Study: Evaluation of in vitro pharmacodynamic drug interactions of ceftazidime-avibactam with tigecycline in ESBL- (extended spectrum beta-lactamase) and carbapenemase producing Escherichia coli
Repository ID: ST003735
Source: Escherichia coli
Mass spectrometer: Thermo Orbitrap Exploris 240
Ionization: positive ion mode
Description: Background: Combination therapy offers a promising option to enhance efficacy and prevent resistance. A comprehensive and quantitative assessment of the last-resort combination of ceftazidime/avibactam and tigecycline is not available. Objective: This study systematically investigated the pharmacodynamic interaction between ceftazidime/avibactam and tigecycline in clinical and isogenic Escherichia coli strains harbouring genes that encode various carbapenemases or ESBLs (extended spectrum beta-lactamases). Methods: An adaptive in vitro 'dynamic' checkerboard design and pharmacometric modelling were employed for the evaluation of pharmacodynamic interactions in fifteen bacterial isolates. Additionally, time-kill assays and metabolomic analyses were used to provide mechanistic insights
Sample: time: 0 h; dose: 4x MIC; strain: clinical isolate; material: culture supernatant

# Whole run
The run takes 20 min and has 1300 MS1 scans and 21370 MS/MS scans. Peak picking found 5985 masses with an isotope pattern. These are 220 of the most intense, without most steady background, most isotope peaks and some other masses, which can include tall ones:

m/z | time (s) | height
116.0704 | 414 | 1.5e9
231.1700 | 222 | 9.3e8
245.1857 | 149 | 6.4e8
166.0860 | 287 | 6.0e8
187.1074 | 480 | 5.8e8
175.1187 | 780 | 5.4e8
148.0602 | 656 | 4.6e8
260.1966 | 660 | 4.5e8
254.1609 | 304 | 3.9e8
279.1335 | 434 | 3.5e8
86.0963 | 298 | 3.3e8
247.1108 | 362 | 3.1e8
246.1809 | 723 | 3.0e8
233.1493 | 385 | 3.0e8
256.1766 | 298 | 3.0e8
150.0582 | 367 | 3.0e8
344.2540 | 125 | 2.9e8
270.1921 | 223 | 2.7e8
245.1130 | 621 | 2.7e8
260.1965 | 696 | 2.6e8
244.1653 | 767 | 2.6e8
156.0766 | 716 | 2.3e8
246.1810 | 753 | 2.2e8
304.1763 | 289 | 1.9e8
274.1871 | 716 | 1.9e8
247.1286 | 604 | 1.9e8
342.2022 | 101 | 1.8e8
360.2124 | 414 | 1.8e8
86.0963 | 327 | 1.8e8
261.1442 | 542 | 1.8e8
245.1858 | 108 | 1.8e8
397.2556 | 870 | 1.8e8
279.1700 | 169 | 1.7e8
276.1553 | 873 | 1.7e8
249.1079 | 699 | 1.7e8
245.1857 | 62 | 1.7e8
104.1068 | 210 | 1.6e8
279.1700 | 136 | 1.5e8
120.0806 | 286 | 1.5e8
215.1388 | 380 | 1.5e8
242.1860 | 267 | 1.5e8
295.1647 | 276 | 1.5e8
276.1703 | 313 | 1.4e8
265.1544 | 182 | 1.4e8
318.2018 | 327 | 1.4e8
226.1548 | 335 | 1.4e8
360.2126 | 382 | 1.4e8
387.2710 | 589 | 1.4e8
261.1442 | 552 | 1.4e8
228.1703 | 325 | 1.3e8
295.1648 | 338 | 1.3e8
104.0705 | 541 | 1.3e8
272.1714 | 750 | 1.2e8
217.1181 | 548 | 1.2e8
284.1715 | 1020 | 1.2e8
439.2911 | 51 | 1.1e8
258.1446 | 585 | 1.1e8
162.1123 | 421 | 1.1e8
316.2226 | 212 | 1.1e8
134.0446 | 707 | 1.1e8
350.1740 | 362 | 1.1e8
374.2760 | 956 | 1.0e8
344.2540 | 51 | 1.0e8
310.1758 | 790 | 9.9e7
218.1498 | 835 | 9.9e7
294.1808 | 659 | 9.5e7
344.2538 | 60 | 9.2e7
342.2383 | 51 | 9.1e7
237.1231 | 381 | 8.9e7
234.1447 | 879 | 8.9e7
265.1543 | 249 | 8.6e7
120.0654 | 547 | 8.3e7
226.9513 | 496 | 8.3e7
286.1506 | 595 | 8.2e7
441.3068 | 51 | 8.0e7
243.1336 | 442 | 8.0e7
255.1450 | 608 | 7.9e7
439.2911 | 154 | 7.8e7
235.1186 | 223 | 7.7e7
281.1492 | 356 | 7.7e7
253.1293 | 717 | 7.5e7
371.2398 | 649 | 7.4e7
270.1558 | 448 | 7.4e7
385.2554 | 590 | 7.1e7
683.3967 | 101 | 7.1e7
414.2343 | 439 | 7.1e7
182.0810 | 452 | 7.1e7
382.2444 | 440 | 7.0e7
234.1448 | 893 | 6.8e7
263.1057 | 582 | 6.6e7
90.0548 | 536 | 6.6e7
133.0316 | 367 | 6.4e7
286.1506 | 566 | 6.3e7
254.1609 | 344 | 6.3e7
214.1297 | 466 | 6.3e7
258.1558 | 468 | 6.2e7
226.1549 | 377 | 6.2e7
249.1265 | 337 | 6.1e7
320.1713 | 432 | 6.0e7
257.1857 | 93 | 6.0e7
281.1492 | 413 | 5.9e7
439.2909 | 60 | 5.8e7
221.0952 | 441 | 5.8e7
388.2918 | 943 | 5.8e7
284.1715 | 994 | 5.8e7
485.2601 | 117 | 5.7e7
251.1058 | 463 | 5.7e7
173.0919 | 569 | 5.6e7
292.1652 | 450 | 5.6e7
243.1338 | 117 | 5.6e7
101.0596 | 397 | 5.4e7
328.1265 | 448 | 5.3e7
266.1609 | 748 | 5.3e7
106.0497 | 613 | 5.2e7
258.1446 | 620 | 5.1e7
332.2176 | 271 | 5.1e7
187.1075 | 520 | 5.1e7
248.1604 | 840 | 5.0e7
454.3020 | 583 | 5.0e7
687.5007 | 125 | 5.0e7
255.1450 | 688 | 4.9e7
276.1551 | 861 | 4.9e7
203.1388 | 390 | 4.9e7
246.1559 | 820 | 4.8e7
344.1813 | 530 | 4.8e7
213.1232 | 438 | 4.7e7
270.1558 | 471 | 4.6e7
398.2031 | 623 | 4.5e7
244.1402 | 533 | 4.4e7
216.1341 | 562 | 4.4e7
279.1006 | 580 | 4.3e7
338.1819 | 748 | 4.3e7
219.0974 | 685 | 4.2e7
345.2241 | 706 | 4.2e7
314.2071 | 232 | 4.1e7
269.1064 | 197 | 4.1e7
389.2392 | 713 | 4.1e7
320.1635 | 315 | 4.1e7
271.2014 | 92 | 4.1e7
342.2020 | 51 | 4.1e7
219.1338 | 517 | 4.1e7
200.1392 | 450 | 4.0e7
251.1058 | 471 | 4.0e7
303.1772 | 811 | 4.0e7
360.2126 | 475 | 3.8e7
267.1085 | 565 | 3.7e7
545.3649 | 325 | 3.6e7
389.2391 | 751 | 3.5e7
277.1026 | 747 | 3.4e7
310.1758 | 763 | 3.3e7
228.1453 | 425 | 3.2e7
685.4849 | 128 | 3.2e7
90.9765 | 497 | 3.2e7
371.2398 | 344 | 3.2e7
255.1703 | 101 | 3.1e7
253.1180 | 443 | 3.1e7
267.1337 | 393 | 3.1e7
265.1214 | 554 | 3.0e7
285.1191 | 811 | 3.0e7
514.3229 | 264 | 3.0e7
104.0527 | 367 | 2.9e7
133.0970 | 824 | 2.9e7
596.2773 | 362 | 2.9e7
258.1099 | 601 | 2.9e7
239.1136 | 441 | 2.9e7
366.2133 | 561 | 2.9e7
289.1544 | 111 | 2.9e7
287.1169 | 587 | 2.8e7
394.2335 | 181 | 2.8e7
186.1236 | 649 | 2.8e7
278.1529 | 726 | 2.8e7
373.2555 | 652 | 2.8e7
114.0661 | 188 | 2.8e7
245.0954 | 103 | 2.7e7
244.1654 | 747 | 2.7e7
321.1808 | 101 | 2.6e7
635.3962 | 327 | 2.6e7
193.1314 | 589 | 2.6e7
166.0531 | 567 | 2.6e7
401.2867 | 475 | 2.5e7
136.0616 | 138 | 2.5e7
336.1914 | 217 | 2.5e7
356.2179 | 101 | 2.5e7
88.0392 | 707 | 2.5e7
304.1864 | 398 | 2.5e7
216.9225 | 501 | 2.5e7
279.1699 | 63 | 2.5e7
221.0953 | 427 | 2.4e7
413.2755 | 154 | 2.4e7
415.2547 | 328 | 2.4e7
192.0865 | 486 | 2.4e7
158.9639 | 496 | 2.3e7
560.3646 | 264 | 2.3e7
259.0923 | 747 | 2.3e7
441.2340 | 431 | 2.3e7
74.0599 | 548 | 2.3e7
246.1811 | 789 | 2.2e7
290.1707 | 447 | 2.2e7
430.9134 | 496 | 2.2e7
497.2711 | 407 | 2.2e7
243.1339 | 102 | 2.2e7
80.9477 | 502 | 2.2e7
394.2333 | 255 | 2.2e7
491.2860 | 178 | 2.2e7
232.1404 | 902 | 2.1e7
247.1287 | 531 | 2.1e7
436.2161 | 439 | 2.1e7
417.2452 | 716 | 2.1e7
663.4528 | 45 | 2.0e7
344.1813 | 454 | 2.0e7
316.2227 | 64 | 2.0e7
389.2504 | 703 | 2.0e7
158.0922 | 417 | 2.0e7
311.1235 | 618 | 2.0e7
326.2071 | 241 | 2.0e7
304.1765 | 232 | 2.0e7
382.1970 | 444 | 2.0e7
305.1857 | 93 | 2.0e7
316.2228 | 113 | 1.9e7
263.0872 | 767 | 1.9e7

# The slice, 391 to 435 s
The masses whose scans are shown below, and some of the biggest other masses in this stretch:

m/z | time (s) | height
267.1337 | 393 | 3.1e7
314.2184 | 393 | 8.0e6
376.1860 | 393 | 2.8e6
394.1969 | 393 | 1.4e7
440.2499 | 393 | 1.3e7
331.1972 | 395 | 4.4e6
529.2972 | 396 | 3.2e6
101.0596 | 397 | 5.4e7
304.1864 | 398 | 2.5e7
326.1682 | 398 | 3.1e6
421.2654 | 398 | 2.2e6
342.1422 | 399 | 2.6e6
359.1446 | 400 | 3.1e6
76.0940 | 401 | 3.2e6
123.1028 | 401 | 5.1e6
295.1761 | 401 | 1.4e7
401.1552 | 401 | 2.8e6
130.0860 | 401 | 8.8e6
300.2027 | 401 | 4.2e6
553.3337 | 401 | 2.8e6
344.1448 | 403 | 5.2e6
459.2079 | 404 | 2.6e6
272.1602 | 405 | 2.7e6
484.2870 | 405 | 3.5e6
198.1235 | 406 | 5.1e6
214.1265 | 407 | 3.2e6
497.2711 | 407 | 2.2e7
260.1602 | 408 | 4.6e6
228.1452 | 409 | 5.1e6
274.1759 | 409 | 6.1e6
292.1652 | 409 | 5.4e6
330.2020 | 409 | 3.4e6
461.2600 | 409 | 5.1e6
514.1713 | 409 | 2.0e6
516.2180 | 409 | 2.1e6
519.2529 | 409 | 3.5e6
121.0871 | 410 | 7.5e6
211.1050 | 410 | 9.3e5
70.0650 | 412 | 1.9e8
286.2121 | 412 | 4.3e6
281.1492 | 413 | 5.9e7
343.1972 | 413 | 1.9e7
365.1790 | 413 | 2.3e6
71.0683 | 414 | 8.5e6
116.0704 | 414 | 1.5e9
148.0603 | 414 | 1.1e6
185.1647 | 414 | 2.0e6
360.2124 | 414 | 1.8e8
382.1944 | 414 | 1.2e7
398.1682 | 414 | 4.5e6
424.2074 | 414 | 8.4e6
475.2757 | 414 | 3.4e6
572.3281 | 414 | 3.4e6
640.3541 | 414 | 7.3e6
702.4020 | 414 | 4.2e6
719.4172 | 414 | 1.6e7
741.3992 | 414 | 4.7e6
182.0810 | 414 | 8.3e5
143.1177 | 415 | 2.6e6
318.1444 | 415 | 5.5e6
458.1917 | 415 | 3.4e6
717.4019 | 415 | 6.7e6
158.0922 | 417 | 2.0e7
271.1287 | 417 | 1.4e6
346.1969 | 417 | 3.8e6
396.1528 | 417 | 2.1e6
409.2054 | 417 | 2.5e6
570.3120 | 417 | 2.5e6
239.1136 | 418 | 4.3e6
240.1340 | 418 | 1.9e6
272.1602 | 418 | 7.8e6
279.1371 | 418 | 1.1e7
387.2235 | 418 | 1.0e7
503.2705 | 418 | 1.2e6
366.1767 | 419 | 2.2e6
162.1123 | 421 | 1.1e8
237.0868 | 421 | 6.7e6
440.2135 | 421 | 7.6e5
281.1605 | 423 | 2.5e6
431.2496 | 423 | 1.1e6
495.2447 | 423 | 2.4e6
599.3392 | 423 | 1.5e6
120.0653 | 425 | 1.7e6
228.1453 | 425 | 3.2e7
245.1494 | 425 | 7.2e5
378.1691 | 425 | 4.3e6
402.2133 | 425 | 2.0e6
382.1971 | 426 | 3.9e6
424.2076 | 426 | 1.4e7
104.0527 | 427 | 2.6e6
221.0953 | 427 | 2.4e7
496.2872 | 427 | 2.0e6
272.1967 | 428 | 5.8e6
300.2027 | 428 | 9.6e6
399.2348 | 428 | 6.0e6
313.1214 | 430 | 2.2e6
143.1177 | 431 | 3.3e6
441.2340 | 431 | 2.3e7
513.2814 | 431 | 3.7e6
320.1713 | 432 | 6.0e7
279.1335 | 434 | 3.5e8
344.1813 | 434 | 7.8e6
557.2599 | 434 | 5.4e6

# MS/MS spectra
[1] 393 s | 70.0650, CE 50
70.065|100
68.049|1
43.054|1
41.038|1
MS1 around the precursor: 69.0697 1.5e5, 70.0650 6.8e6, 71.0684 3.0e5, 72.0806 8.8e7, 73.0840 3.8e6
The ion is C4H8N+. Possibly formed in the source.
Peak formulas, by exact mass:
- 41.038 C3H5+ (CH3N lost)
- 43.054 C3H7+ (HCN lost)
- 70.065 C4H8N+ precursor

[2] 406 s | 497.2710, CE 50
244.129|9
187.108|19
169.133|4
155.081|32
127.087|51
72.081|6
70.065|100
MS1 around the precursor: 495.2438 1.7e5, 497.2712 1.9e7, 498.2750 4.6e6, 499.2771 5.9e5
Tentatively CC(NC(=O)C1CCCN1C(=O)CNC(=O)C(NC(=O)C1CCCN1C(=O)CN)C(C)C)C(=O)O or a related isomer (C22H36N6O7, [M+H]+). Class: Polypeptides.
Peak formulas, by exact mass:
- 70.065 C4H8N+
- 72.081 C4H10N+
- 127.087 C6H11N2O+
- 155.081 C7H11N2O2+
- 169.133 C9H17N2O+
- 187.108 C8H15N2O3+
- 244.129 C10H18N3O4+

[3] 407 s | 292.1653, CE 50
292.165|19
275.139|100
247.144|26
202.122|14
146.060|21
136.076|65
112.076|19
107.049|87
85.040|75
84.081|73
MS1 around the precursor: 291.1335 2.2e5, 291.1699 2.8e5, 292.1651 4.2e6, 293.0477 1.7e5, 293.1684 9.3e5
The ion is C15H22N3O3+. Class: Carboxylic acids and derivatives.
Peak formulas, by exact mass:
- 84.081 C5H10N+
- 85.040 C3H5N2O+
- 107.049 C7H7O+
- 112.076 C6H10NO+
- 136.076 C8H10NO+
- 146.060 C9H8NO+
- 202.122 C13H16NO+ (C2H6N2O2 lost)
- 247.144 C14H19N2O2+ (CH3NO lost)
- 275.139 C15H19N2O3+ (NH3 lost)
- 292.165 C15H22N3O3+ precursor

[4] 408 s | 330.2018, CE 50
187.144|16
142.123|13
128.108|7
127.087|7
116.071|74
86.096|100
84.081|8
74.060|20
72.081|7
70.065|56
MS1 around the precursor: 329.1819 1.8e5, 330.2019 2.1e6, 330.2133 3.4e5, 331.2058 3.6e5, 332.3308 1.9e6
C15H28N3O5+; most likely C15H27N3O5 as [M+H]+. No structure assigned. Class: Carboxylic acids and derivatives.
Peak formulas, by exact mass:
- 70.065 C4H8N+
- 72.081 C4H10N+
- 74.060 C3H8NO+
- 84.081 C5H10N+
- 86.096 C5H12N+
- 116.071 C5H10NO2+
- 127.087 C6H11N2O+
- 128.108 C7H14NO+
- 142.123 C8H16NO+
- 187.144 C9H19N2O2+
Possible structures for C15H27N3O5 [M+H]+ (probability):
- 49% Ile-Thr-Pro, CCC(C)C(N)C(=O)NC(C(=O)N1CCCC1C(=O)O)C(C)O
- 51% not listed

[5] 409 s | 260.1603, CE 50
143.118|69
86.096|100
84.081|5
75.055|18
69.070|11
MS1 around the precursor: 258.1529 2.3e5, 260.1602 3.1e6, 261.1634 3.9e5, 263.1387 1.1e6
C11H22N3O4+; most likely C11H21N3O4 as [M+H]+. No structure assigned.
Peak formulas, by exact mass:
- 69.070 C5H9+
- 75.055 C2H7N2O+
- 84.081 C5H10N+
- 86.096 C5H12N+
- 143.118 C7H15N2O+
Possible structures for C11H21N3O4 [M+H]+ (probability):
- 22% Gly-Ile-Ala, CCC(C)C(NC(=O)CN)C(=O)NC(C)C(=O)O
- 6% Gly-Leu-Ala, CC(C)CC(NC(=O)CN)C(=O)NC(C)C(=O)O
- 5% Gly-Ala-Ile, CCC(C)C(NC(=O)C(C)NC(=O)CN)C(=O)O
- 67% not listed

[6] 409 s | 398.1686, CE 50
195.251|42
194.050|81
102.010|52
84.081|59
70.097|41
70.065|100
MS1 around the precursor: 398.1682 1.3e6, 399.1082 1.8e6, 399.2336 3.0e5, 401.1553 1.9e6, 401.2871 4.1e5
C16H29KN3O6+; most likely C16H29N3O6 as [M+K]+. No structure assigned. Class: Polypeptides. This ion alone may not settle the call.
Peak formulas, by exact mass:
- 70.065 C4H8N+
- 84.081 C5H10N+
- 194.050 C12H11K+•

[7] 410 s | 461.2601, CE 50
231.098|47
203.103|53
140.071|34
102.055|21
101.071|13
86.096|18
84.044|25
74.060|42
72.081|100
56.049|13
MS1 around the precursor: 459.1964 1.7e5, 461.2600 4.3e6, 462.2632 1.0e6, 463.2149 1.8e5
The ion is C20H37N4O8+.
Peak formulas, by exact mass:
- 56.049 C3H6N+
- 72.081 C4H10N+
- 74.060 C3H8NO+
- 84.044 C4H6NO+
- 86.096 C5H12N+
- 101.071 C4H9N2O+
- 102.055 C4H8NO2+
- 140.071 C7H10NO2+
- 203.103 C8H15N2O4+
- 231.098 C9H15N2O5+

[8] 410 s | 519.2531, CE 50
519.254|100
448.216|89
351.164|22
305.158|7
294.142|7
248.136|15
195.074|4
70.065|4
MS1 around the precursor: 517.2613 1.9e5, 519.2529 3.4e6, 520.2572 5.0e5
Comes out with scan 2, and the two masses fit one molecule, C22H36N6O7, as [M+H]+ there and [M+Na]+ here. So this ion is probably C22H36N6NaO7+.
Peak formulas, by exact mass:
- 70.065 C4H8N+
- 195.074 C7H12N2NaO3+
- 248.136 C11H19N3NaO2+
- 305.158 C13H22N4NaO3+
- 351.164 C14H24N4NaO5+
- 448.216 C19H31N5NaO6+ (C3H5NO lost)
- 519.254 C22H36N6NaO7+ precursor
Possible structures for C22H36N6O7 [M+Na]+ (probability):
- 38% CC(NC(=O)C1CCCN1C(=O)CNC(=O)C(NC(=O)C1CCCN1C(=O)CN)C(C)C)C(=O)O
- 62% not listed

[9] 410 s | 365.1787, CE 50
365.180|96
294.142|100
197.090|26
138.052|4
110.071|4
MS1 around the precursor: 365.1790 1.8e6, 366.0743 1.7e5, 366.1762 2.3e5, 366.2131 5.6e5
C15H26N4NaO5+; most likely C15H26N4O5 as [M+Na]+. No structure assigned. Class: Polypeptides.
Peak formulas, by exact mass:
- 110.071 C5H8N3+
- 138.052 C5H9NNaO2+
- 197.090 C7H14N2NaO3+
- 294.142 C12H21N3NaO4+ (C3H5NO lost)
- 365.180 C15H26N4NaO5+ precursor
Possible structures for C15H26N4O5 [M+Na]+ (probability):
- 22% CC(NC(=O)C1CCCN1C(=O)CNC(=O)C(N)C(C)C)C(=O)O (in silico)
- 78% not listed

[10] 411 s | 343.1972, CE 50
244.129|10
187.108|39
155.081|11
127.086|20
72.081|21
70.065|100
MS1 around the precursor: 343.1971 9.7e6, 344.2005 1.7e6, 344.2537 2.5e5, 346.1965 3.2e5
Elutes with scan 9, and the two masses fit one molecule, C15H26N4O5, as [M+Na]+ there and [M+H]+ here. So this ion is probably C15H27N4O5+.
Peak formulas, by exact mass:
- 70.065 C4H8N+
- 72.081 C4H10N+
- 127.086 C6H11N2O+
- 155.081 C7H11N2O2+
- 187.108 C8H15N2O3+
- 244.129 C10H18N3O4+ (C5H9NO lost)
Possible structures for C15H26N4O5 [M+H]+ (probability):
- 23% CC(NC(=O)C1CCCN1C(=O)CNC(=O)C(N)C(C)C)C(=O)O (in silico)
- 77% not listed

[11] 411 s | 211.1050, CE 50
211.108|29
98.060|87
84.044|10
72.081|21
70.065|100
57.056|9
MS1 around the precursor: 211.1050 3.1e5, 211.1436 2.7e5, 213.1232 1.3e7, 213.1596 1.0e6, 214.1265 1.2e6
C10H15N2O3+; most likely C10H14N2O3 as [M+H]+. No structure assigned.
Peak formulas, by exact mass:
- 70.065 C4H8N+
- 72.081 C4H10N+
- 84.044 C4H6NO+
- 98.060 C5H8NO+
- 211.108 C10H15N2O3+ precursor

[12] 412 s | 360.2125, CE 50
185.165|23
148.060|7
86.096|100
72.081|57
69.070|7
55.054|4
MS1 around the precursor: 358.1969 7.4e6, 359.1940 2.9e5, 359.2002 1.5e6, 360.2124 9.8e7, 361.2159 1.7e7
Comes out with scan 6, and together they fit one molecule, C16H29N3O6, as [M+K]+ there and [M+H]+ here. Tentatively Ile-Val-Glu, CCC(C)C(N)C(=O)NC(C(=O)NC(CCC(=O)O)C(=O)O)C(C)C or a related isomer (C16H29N3O6, [M+H]+). Class: Polypeptides.
Peak formulas, by exact mass:
- 55.054 C4H7+
- 69.070 C5H9+
- 72.081 C4H10N+
- 86.096 C5H12N+
- 148.060 C5H10NO4+
- 185.165 C10H21N2O+
Possible structures for C16H29N3O6 [M+H]+ (probability):
- 42% Ile-Val-Glu, CCC(C)C(N)C(=O)NC(C(=O)NC(CCC(=O)O)C(=O)O)C(C)C
- 6% Leu-Val-Glu, CC(C)CC(N)C(=O)NC(C(=O)NC(CCC(=O)O)C(=O)O)C(C)C
- 4% Val-Ile-Glu, CCC(C)C(NC(=O)C(N)C(C)C)C(=O)NC(CCC(=O)O)C(=O)O
- 48% not listed

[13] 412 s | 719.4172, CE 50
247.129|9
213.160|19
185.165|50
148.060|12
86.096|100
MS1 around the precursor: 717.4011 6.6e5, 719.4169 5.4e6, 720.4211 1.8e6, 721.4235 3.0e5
Appears at about the same time as scan 12, and the two masses fit one molecule, C16H29N3O6, as [M+H]+ there and [2M+H]+ here. That would make the ion C32H59N6O12+.
Peak formulas, by exact mass:
- 86.096 C5H12N+
- 148.060 C5H10NO4+
- 185.165 C10H21N2O+
- 213.160 C11H21N2O2+
- 247.129 C10H19N2O5+
Possible structures for C16H29N3O6 [2M+H]+ (probability):
- 13% Leu-Val-Glu, CC(C)CC(N)C(=O)NC(C(=O)NC(CCC(=O)O)C(=O)O)C(C)C
- 5% Ile-Val-Glu, CCC(C)C(N)C(=O)NC(C(=O)NC(CCC(=O)O)C(=O)O)C(C)C
- 82% not listed

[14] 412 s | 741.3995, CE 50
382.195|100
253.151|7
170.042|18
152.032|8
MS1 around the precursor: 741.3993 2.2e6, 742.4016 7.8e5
Elutes with scan 12, and together they fit one molecule, C16H29N3O6, as [M+H]+ there and [2M+Na]+ here. So this ion is probably C32H58N6NaO12+.
Peak formulas, by exact mass:
- 152.032 C5H7NNaO3+
- 170.042 C5H9NNaO4+
- 382.195 C16H29N3NaO6+

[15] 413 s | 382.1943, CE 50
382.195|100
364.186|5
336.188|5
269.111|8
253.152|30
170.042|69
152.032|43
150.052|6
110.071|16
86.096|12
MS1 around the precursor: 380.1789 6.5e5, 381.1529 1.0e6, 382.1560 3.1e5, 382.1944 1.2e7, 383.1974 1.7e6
Comes out with scan 12, and the two masses fit one molecule, C16H29N3O6, as [M+H]+ there and [M+Na]+ here. So this ion is probably C16H29N3NaO6+.
Peak formulas, by exact mass:
- 86.096 C5H12N+
- 110.071 C5H8N3+
- 150.052 C6H9NNaO2+
- 152.032 C5H7NNaO3+
- 170.042 C5H9NNaO4+
- 253.152 C11H22N2NaO3+
- 269.111 C10H18N2NaO5+
- 336.188 C15H27N3NaO4+ (CH2O2 lost)
- 382.195 C16H29N3NaO6+ precursor

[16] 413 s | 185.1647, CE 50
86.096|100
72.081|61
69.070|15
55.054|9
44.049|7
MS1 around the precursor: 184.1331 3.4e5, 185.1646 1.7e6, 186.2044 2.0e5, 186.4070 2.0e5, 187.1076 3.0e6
Appears at about the same time as scan 12, which has this ion among its fragments, so it may be a piece formed before the scan. Without that clue: The ion is C10H21N2O+. Class: Carboxylic acids and derivatives.
Peak formulas, by exact mass:
- 44.049 C2H6N+
- 55.054 C4H7+
- 69.070 C5H9+
- 72.081 C4H10N+
- 86.096 C5H12N+ (C5H9NO lost)

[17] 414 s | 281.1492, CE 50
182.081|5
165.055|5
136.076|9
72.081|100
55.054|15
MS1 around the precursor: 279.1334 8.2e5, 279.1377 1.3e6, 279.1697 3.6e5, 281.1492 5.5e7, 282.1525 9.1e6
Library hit: Val-Tyr; C14H20N2O4; [M+H]+; CC(C)C(N)C(=O)NC(Cc1ccc(O)cc1)C(=O)O. Class: Carboxylic acids and derivatives.
Peak formulas, by exact mass:
- 55.054 C4H7+
- 72.081 C4H10N+ valine immonium
- 136.076 C8H10NO+ tyrosine immonium
- 165.055 C9H9O3+ (piece *C(Cc1ccc(O)cc1)C(=O)O)
- 182.081 C9H12NO3+ (piece *NC(Cc1ccc(O)cc1)C(=O)O)

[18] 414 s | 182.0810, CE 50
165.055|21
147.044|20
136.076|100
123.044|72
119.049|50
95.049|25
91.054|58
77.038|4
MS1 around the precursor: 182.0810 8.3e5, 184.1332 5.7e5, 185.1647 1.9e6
[M+H]+, C9H11NO3, NC(Cc1ccc(O)cc1)C(=O)O, Tyrosine [level 2]. (Organic acids and derivatives / Carboxylic acids and derivatives).
Peak formulas, by exact mass:
- 91.054 C7H7+ (C2H5NO3 lost)
- 95.049 C6H7O+ (C3H5NO2 lost)
- 119.049 C8H7O+ (CH5NO2 lost)
- 123.044 C7H7O2+ (C2H5NO lost)
- 136.076 C8H10NO+ (CH2O2 lost)
- 147.044 C9H7O2+ (H2O + NH3 lost)
- 165.055 C9H9O3+ (NH3 lost)

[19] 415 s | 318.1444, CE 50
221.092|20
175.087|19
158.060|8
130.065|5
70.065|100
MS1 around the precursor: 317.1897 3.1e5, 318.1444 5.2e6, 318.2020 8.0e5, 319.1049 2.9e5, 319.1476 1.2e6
C16H20N3O4+; most likely C16H19N3O4 as [M+H]+. No structure assigned. Class: Carboxylic acids and derivatives.
Peak formulas, by exact mass:
- 70.065 C4H8N+
- 130.065 C9H8N+
- 158.060 C10H8NO+
- 175.087 C10H11N2O+
- 221.092 C11H13N2O3+ (C5H7NO lost)
Possible structures for C16H19N3O4 [M+H]+ (probability):
- 20% O=C(O)C(CC1C(=O)Nc2ccccc21)NC(=O)C1CCCN1 (in silico)
- 80% not listed

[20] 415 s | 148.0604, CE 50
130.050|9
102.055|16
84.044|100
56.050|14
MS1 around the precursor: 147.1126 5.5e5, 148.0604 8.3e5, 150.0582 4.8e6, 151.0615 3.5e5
[M+H]+ of C5H9NO4: glutamic acid, NC(CCC(=O)O)C(=O)O. Class: Carboxylic acids and derivatives.
Peak formulas, by exact mass:
- 56.050 C3H6N+ (C2H4O4 lost)
- 84.044 C4H6NO+ (CH2O2 + H2O lost)
- 102.055 C4H8NO2+ (CH2O2 lost)
- 130.050 C5H8NO3+ (H2O lost)
Possible structures for C5H9NO4 [M+H]+ (probability):
- 93% glutamic acid, NC(CCC(=O)O)C(=O)O
- 7% not listed

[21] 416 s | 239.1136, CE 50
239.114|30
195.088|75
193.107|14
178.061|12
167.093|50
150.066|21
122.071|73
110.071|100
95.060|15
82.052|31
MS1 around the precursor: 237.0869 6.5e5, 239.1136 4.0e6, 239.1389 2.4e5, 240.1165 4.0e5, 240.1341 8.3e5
C10H15N4O3+; most likely C10H14N4O3 as [M+H]+. No structure assigned. Class: Carboxylic acids and derivatives.
Peak formulas, by exact mass:
- 95.060 C5H7N2+
- 110.071 C5H8N3+
- 122.071 C6H8N3+
- 150.066 C7H8N3O+ (C3H7NO2 lost)
- 167.093 C7H11N4O+ (C3H4O2 lost)
- 178.061 C8H8N3O2+ (C2H7NO lost)
- 193.107 C9H13N4O+ (CH2O2 lost)
- 195.088 C8H11N4O2+ (C2H4O lost)
- 239.114 C10H15N4O3+ precursor
Possible structures (probability):
- 13% CC(O)C1NC(=O)C(Cc2cnc[nH]2)NC1=O as [M+H]+ (in silico)
- 10% Thr-His, CC(O)C(N)C(=O)NC(Cc1cnc[nH]1)C(=O)O as [M+H-H2O]+
- 77% not listed

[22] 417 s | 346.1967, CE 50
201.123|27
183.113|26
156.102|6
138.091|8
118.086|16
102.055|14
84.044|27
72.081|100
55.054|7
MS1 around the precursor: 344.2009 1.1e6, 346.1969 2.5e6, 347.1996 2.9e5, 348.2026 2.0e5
C15H28N3O6+; most likely C15H27N3O6 as [M+H]+. No structure assigned. Class: Polypeptides.
Peak formulas, by exact mass:
- 55.054 C4H7+
- 72.081 C4H10N+
- 84.044 C4H6NO+
- 102.055 C4H8NO2+
- 118.086 C5H12NO2+
- 138.091 C8H12NO+
- 156.102 C8H14NO2+
- 183.113 C9H15N2O2+
- 201.123 C9H17N2O3+
Possible structures for C15H27N3O6 [M+H]+ (probability):
- 49% Glu-Val-Val, CC(C)C(NC(=O)C(NC(=O)C(N)CCC(=O)O)C(C)C)C(=O)O
- 6% Val-Glu-Val, CC(C)C(N)C(=O)NC(CCC(=O)O)C(=O)NC(C(=O)O)C(C)C
- 45% not listed

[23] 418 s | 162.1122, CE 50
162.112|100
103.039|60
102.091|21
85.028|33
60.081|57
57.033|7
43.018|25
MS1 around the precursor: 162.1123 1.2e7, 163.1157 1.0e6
The ion is C7H16NO3+. Class: Organonitrogen compounds.
Peak formulas, by exact mass:
- 43.018 C2H3O+
- 57.033 C3H5O+
- 60.081 C3H10N+
- 85.028 C4H5O2+
- 102.091 C5H12NO+ (C2H4O2 lost)
- 103.039 C4H7O3+ (C3H9N lost)
- 162.112 C7H16NO3+ precursor

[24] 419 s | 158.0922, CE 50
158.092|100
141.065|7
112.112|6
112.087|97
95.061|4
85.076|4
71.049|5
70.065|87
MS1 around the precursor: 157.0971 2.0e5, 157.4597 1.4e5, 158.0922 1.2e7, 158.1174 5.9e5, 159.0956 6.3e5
The ion is C6H12N3O2+. Class: Carboxylic acids and derivatives.
Peak formulas, by exact mass:
- 70.065 C4H8N+ (C2H4N2O2 lost)
- 71.049 C4H7O+ (C2H5N3O lost)
- 85.076 C4H9N2+ (C2H3NO2 lost)
- 95.061 C5H7N2+ (CH5NO2 lost)
- 112.087 C5H10N3+ (CH2O2 lost)
- 141.065 C6H9N2O2+ (NH3 lost)
- 158.092 C6H12N3O2+ precursor

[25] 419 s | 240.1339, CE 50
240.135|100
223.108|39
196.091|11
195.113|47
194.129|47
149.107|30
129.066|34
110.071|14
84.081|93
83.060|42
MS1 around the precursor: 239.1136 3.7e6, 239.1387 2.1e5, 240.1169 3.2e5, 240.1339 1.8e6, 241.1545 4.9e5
The ion is C11H18N3O3+. Class: Carboxylic acids and derivatives.
Peak formulas, by exact mass:
- 83.060 C4H7N2+
- 84.081 C5H10N+
- 110.071 C5H8N3+
- 129.066 C5H9N2O2+
- 149.107 C9H13N2+ (C2H5NO3 lost)
- 194.129 C10H16N3O+ (CH2O2 lost)
- 195.113 C10H15N2O2+ (CH3NO lost)
- 223.108 C11H15N2O3+ (NH3 lost)
- 240.135 C11H18N3O3+ precursor

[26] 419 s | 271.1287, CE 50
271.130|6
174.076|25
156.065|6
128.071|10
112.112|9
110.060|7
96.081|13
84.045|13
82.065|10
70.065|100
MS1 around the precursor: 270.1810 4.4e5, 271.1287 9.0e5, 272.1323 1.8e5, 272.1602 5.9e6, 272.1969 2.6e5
C12H19N2O5+; most likely C12H18N2O5 as [M+H]+. No structure assigned. Class: Carboxylic acids and derivatives.
Peak formulas, by exact mass:
- 70.065 C4H8N+
- 82.065 C5H8N+
- 84.045 C4H6NO+
- 96.081 C6H10N+
- 110.060 C6H8NO+
- 112.112 C7H14N+
- 128.071 C6H10NO2+
- 156.065 C7H10NO3+
- 174.076 C7H12NO4+ (C5H7NO lost)
- 271.130 C12H19N2O5+ precursor

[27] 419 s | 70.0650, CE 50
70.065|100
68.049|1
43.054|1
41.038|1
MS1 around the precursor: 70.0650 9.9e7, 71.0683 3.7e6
The ion is C4H8N+.
Peak formulas, by exact mass:
- 41.038 C3H5+ (CH3N lost)
- 43.054 C3H7+ (HCN lost)
- 70.065 C4H8N+ precursor

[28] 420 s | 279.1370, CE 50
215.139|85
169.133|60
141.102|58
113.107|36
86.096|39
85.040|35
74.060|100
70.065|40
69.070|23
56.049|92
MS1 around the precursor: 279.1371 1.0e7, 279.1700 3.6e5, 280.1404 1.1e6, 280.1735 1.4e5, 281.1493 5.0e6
C11H23N2O4S+; most likely C11H22N2O4S as [M+H]+. No structure assigned. Class: Carboxylic acids and derivatives.
Peak formulas, by exact mass:
- 56.049 C3H6N+
- 69.070 C5H9+
- 70.065 C4H8N+
- 74.060 C3H8NO+
- 85.040 C3H5N2O+
- 86.096 C5H12N+
- 113.107 C6H13N2+
- 141.102 C7H13N2O+
- 169.133 C9H17N2O+
- 215.139 C10H19N2O3+ (CH4OS lost)

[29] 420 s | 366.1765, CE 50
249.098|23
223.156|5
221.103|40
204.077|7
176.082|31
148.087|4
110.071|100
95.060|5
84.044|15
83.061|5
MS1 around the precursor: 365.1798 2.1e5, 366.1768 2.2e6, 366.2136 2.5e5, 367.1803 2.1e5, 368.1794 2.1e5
C16H24N5O5+; most likely C16H25N5O6 as [M+H-H2O]+. No structure assigned. Class: Polypeptides.
Peak formulas, by exact mass:
- 83.061 C4H7N2+
- 84.044 C4H6NO+
- 95.060 C5H7N2+
- 110.071 C5H8N3+
- 148.087 C8H10N3+
- 176.082 C9H10N3O+
- 204.077 C10H10N3O2+
- 221.103 C10H13N4O2+
- 223.156 C11H19N4O+
- 249.098 C11H13N4O3+
Possible structures (probability):
- 13% CC(C)C(NC(=O)C(Cc1cnc[nH]1)NC(=O)C1CCC(=O)N1)C(=O)O as [M+H]+ (in silico)
- 12% CC(C)C(NC(=O)C(Cc1cnc[nH]1)NC(=O)C(N)CCC(=O)O)C(=O)O as [M+H-H2O]+
- 75% not listed

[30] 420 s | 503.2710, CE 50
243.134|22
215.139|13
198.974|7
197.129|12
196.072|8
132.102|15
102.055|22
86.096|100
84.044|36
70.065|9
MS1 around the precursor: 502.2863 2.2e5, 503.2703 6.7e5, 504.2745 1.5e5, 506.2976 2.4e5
The ion is C22H39N4O9+. Class: Polypeptides.
Peak formulas, by exact mass:
- 70.065 C4H8N+
- 84.044 C4H6NO+
- 86.096 C5H12N+
- 102.055 C4H8NO2+
- 132.102 C6H14NO2+
- 196.072 C8H10N3O3+
- 197.129 C10H17N2O2+
- 215.139 C10H19N2O3+
- 243.134 C11H19N2O4+

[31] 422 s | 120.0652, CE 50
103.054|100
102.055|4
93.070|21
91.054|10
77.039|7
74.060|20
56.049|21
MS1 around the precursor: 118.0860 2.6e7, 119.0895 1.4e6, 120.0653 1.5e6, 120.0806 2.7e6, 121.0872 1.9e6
The ion is C4H10NO3+. The spectrum may be mixed.

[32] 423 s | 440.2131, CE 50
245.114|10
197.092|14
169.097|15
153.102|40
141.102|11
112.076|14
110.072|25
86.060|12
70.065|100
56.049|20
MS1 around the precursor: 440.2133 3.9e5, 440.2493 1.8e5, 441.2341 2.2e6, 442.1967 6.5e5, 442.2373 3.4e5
Small ions: 169.097 C8H13N2O2+, 153.102 C8H13N2O+, 141.102 C7H13N2O+, 112.076 C6H10NO+, 110.072 C5H8N3+, 86.060 C4H8NO+, 70.065 C4H8N+, 56.049 C3H6N+. No confident formula. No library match.

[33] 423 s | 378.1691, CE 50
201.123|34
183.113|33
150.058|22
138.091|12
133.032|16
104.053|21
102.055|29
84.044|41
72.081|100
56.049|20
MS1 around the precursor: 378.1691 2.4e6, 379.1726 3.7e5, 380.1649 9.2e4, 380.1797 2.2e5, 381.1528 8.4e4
Tentatively Glu-Val-Met, CSCCC(NC(=O)C(NC(=O)C(N)CCC(=O)O)C(C)C)C(=O)O or a related isomer (C15H27N3O6S, [M+H]+).
Peak formulas, by exact mass:
- 56.049 C3H6N+
- 72.081 C4H10N+
- 84.044 C4H6NO+
- 102.055 C4H8NO2+
- 104.053 C4H10NS+
- 133.032 C5H9O2S+
- 138.091 C8H12NO+
- 150.058 C5H12NO2S+
- 183.113 C9H15N2O2+
- 201.123 C9H17N2O3+
Possible structures for C15H27N3O6S [M+H]+ (probability):
- 37% Glu-Val-Met, CSCCC(NC(=O)C(NC(=O)C(N)CCC(=O)O)C(C)C)C(=O)O
- 63% not listed

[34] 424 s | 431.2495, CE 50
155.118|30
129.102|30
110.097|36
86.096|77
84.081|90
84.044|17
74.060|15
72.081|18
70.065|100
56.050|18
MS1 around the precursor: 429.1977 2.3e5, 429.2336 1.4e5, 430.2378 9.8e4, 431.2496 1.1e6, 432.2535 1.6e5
Ion formula probably C19H35N4O7+.
Peak formulas, by exact mass:
- 56.050 C3H6N+
- 70.065 C4H8N+
- 72.081 C4H10N+
- 74.060 C3H8NO+
- 84.044 C4H6NO+
- 84.081 C5H10N+
- 86.096 C5H12N+
- 110.097 C7H12N+
- 129.102 C6H13N2O+
- 155.118 C8H15N2O+

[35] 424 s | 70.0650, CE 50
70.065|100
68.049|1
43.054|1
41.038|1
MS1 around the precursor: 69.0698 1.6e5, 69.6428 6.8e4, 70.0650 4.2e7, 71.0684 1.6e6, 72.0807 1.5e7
The ion is C4H8N+.
Peak formulas, by exact mass:
- 41.038 C3H5+ (CH3N lost)
- 43.054 C3H7+ (HCN lost)
- 70.065 C4H8N+ precursor

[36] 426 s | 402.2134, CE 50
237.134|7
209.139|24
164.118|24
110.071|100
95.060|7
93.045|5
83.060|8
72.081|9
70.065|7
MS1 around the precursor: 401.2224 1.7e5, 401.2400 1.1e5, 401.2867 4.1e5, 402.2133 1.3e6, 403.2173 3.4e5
Likely CC(C)C(NC(=O)C(N)Cc1cnc[nH]1)C(=O)NC(Cc1ccccc1)C(=O)O or a close isomer (C20H27N5O4, [M+H]+). Class: Polypeptides.
Peak formulas, by exact mass:
- 70.065 C4H8N+
- 72.081 C4H10N+
- 83.060 C4H7N2+
- 93.045 C5H5N2+
- 95.060 C5H7N2+
- 110.071 C5H8N3+
- 164.118 C9H14N3+
- 209.139 C10H17N4O+
- 237.134 C11H17N4O2+

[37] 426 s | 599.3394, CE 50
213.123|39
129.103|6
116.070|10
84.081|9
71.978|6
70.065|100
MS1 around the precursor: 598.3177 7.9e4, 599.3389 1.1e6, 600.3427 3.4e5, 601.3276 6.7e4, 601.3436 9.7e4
Ion formula probably C27H47N6O9+. This spectrum alone may not be enough to confirm it.
Peak formulas, by exact mass:
- 70.065 C4H8N+
- 84.081 C5H10N+
- 116.070 C5H10NO2+
- 129.103 C6H13N2O+
- 213.123 C10H17N2O3+

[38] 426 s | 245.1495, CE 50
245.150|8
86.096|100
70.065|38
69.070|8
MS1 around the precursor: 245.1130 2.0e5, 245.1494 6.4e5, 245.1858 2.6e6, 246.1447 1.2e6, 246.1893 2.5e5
C11H21N2O4+; most likely C11H20N2O4 as [M+H]+. No structure assigned. Class: Carboxylic acids and derivatives. The spectrum may be mixed.
Peak formulas, by exact mass:
- 69.070 C5H9+
- 70.065 C4H8N+
- 86.096 C5H12N+
- 245.150 C11H21N2O4+ precursor

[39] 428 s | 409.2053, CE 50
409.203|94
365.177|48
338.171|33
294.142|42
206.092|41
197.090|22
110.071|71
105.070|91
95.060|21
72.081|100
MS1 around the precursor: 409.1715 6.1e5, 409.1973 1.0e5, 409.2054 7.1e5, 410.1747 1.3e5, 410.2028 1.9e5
C17H30N4NaO6+; most likely C17H30N4O6 as [M+Na]+. No structure assigned. The spectrum may be mixed.
Peak formulas, by exact mass:
- 72.081 C4H10N+
- 95.060 C5H7N2+
- 105.070 C8H9+
- 110.071 C5H8N3+
- 197.090 C7H14N2NaO3+
- 206.092 C10H12N3O2+
- 294.142 C12H21N3NaO4+
- 338.171 C16H24N3O5+
- 409.203 C17H30N4NaO6+ precursor

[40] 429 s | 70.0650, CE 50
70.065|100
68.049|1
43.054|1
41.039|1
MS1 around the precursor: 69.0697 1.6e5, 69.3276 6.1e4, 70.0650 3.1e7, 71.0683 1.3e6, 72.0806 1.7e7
The ion is C4H8N+.
Peak formulas, by exact mass:
- 41.039 C3H5+ (CH3N lost)
- 43.054 C3H7+ (HCN lost)
- 70.065 C4H8N+ precursor

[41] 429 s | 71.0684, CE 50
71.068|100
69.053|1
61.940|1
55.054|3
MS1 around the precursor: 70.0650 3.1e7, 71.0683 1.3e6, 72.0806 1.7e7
The ion is C4H8N+. The selected precursor is its M+1 isotope peak.

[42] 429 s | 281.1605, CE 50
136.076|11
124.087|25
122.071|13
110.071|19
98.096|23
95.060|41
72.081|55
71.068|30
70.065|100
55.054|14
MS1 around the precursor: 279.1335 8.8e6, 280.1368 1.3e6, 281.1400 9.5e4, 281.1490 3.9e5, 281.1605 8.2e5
Ion formula probably C13H21N4O3+. Class: Carboxylic acids and derivatives.
Peak formulas, by exact mass:
- 55.054 C4H7+
- 70.065 C4H8N+
- 72.081 C4H10N+
- 95.060 C5H7N2+
- 98.096 C6H12N+
- 110.071 C5H8N3+
- 122.071 C6H8N3+
- 124.087 C6H10N3+
- 136.076 C8H10NO+

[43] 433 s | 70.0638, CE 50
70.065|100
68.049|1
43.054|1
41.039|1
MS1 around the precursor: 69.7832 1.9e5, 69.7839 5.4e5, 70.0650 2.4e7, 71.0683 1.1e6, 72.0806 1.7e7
Ion formula probably C4H8N+.
Peak formulas, by exact mass:
- 41.039 C3H5+ (CH3N lost)
- 43.054 C3H7+ (HCN lost)
- 70.065 C4H8N+ precursor

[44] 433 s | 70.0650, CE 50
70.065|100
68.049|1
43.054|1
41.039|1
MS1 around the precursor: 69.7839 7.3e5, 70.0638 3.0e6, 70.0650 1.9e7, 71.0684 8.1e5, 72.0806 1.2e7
The ion is C4H8N+. Possibly formed in the source.
Peak formulas, by exact mass:
- 41.039 C3H5+ (CH3N lost)
- 43.054 C3H7+ (HCN lost)
- 70.065 C4H8N+ precursor

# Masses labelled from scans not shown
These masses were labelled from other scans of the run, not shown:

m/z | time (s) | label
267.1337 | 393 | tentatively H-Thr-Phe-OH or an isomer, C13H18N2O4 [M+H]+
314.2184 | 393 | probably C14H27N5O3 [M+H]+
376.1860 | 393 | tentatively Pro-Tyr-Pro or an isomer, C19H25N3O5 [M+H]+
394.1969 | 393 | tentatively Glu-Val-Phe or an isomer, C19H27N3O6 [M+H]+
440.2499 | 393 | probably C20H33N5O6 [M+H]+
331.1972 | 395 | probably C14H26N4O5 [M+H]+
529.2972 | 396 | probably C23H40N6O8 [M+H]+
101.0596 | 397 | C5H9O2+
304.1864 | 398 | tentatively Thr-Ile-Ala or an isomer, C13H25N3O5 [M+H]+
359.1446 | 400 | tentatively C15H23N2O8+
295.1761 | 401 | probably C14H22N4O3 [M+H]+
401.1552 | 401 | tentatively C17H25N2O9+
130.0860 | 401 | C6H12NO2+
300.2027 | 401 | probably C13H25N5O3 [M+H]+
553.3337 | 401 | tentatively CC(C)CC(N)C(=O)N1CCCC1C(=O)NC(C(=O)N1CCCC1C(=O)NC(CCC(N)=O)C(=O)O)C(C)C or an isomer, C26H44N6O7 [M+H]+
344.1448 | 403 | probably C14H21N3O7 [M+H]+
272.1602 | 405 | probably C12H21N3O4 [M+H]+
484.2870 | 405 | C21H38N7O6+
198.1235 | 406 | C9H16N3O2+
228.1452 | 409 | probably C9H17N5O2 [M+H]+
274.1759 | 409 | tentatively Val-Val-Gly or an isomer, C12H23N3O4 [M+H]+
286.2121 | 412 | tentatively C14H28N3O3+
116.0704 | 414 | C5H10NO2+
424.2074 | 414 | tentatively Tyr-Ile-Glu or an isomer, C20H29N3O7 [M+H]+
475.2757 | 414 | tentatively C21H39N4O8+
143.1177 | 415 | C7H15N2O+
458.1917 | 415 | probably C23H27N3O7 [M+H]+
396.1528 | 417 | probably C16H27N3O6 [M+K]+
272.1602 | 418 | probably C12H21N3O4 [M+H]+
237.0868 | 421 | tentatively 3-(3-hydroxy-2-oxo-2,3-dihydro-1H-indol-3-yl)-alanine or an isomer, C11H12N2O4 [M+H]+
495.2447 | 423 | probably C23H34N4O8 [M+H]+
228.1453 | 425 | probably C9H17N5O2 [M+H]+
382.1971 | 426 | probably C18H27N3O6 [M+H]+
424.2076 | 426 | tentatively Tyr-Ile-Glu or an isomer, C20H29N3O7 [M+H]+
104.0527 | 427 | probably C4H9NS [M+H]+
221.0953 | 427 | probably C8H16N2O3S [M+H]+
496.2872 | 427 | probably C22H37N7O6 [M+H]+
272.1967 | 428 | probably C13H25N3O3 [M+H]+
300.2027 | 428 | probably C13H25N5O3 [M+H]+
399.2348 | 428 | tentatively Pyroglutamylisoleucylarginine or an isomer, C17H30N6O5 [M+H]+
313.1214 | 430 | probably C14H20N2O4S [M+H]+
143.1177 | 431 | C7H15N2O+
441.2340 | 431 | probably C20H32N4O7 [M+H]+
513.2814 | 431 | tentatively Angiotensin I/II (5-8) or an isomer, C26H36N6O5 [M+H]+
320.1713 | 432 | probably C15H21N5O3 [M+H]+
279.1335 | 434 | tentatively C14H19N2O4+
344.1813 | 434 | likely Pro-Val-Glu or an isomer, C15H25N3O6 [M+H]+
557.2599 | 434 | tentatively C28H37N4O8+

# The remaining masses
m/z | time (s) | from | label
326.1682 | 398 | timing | probably [M+Na]+ of the molecule that gives 304.1864 (tentatively Thr-Ile-Ala or an isomer)
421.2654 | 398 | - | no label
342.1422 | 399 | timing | probably [M+K]+ of the molecule that gives 304.1864 (tentatively Thr-Ile-Ala or an isomer)
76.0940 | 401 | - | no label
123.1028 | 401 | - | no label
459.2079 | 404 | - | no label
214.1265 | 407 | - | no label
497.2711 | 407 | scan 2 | tentatively CC(NC(=O)C1CCCN1C(=O)CNC(=O)C(NC(=O)C1CCCN1C(=O)CN)C(C)C)C(=O)O or an isomer, C22H36N6O7 [M+H]+
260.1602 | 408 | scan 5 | probably C11H21N3O4 [M+H]+
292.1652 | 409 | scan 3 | C15H22N3O3+
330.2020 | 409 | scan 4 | probably C15H27N3O5 [M+H]+
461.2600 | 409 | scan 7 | C20H37N4O8+
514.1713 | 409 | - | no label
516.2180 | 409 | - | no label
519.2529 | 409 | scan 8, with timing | probably [M+Na]+ of the molecule that gives 497.2711 (C22H36N6O7)
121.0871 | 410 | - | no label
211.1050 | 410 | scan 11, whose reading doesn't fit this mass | no label
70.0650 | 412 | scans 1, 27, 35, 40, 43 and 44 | C4H8N+
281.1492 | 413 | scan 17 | putatively Val-Tyr, C14H20N2O4 [M+H]+
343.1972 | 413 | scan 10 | probably C15H26N4O5 [M+H]+
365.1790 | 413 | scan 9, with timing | probably [M+Na]+ of the molecule that gives 343.1972 (C15H26N4O5)
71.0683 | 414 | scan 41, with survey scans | probably an isotope peak of 70.0650
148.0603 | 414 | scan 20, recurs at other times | glutamic acid, C5H9NO4 [M+H]+ (perhaps background, or a peak's tail)
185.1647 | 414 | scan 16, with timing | C10H21N2O+, probably an in-source fragment of the molecule that gives 360.2124 (tentatively Ile-Val-Glu or an isomer)
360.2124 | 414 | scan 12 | tentatively Ile-Val-Glu or an isomer, C16H29N3O6 [M+H]+
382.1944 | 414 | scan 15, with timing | probably [M+Na]+ of the molecule that gives 360.2124 (tentatively Ile-Val-Glu or an isomer)
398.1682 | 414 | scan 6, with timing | probably [M+K]+ of the molecule that gives 360.2124 (tentatively Ile-Val-Glu or an isomer)
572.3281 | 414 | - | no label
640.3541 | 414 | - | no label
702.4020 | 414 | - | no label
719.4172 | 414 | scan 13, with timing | probably [2M+H]+ of the molecule that gives 360.2124 (tentatively Ile-Val-Glu or an isomer)
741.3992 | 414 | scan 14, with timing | probably [2M+Na]+ of the molecule that gives 360.2124 (tentatively Ile-Val-Glu or an isomer)
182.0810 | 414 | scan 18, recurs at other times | putatively Tyrosine, C9H11NO3 [M+H]+ (perhaps background, or a peak's tail)
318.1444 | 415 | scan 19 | probably C16H19N3O4 [M+H]+
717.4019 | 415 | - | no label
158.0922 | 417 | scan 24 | C6H12N3O2+
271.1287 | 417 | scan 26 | probably C12H18N2O5 [M+H]+
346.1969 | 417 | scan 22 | probably C15H27N3O6 [M+H]+
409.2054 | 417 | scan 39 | probably C17H30N4O6 [M+Na]+ (the spectrum may be mixed)
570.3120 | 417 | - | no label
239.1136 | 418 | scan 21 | probably C10H14N4O3 [M+H]+
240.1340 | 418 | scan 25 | C11H18N3O3+
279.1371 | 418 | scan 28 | probably C11H22N2O4S [M+H]+
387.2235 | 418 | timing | probably [M+H]+ of the molecule that gives 409.2054 (C17H30N4O6)
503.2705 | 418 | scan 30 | C22H39N4O9+
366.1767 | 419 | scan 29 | probably C16H25N5O6 [M+H-H2O]+
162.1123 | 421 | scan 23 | C7H16NO3+
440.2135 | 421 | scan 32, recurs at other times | no label (perhaps background, or a peak's tail)
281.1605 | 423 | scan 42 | tentatively C13H21N4O3+
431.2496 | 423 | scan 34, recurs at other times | tentatively C19H35N4O7+ (perhaps background, or a peak's tail)
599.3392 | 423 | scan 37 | tentatively C27H47N6O9+
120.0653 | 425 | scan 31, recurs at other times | probably C4H10NO3+ (the spectrum may be mixed) (perhaps background, or a peak's tail)
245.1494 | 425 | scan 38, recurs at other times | probably C11H20N2O4 [M+H]+ (the spectrum may be mixed) (perhaps background, or a peak's tail)
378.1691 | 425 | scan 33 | tentatively Glu-Val-Met or an isomer, C15H27N3O6S [M+H]+
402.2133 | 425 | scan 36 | likely CC(C)C(NC(=O)C(N)Cc1cnc[nH]1)C(=O)NC(Cc1ccccc1)C(=O)O or an isomer, C20H27N5O4 [M+H]+

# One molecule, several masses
- At 398 s, 3 masses probably come from one molecule, tentatively Thr-Ile-Ala or an isomer (C13H25N3O5): 304.1864 [M+H]+, 326.1682 [M+Na]+ and 342.1422 [M+K]+.
- At 407 s, 2 masses probably come from one molecule, tentatively CC(NC(=O)C1CCCN1C(=O)CNC(=O)C(NC(=O)C1CCCN1C(=O)CN)C(C)C)C(=O)O or an isomer (C22H36N6O7): 497.2711 [M+H]+ and 519.2529 [M+Na]+.
- At 413 s, 2 masses probably come from one molecule, C15H26N4O5: 343.1972 [M+H]+ and 365.1790 [M+Na]+.
- At 414 s, 6 masses probably come from one molecule, tentatively Ile-Val-Glu or an isomer (C16H29N3O6): 360.2124 [M+H]+, 382.1944 [M+Na]+, 398.1682 [M+K]+, 719.4172 [2M+H]+, 741.3992 [2M+Na]+ and 185.1647 fragment.
- At 417 s, 2 masses probably come from one molecule, C17H30N4O6: 409.2054 [M+Na]+ and 387.2235 [M+H]+.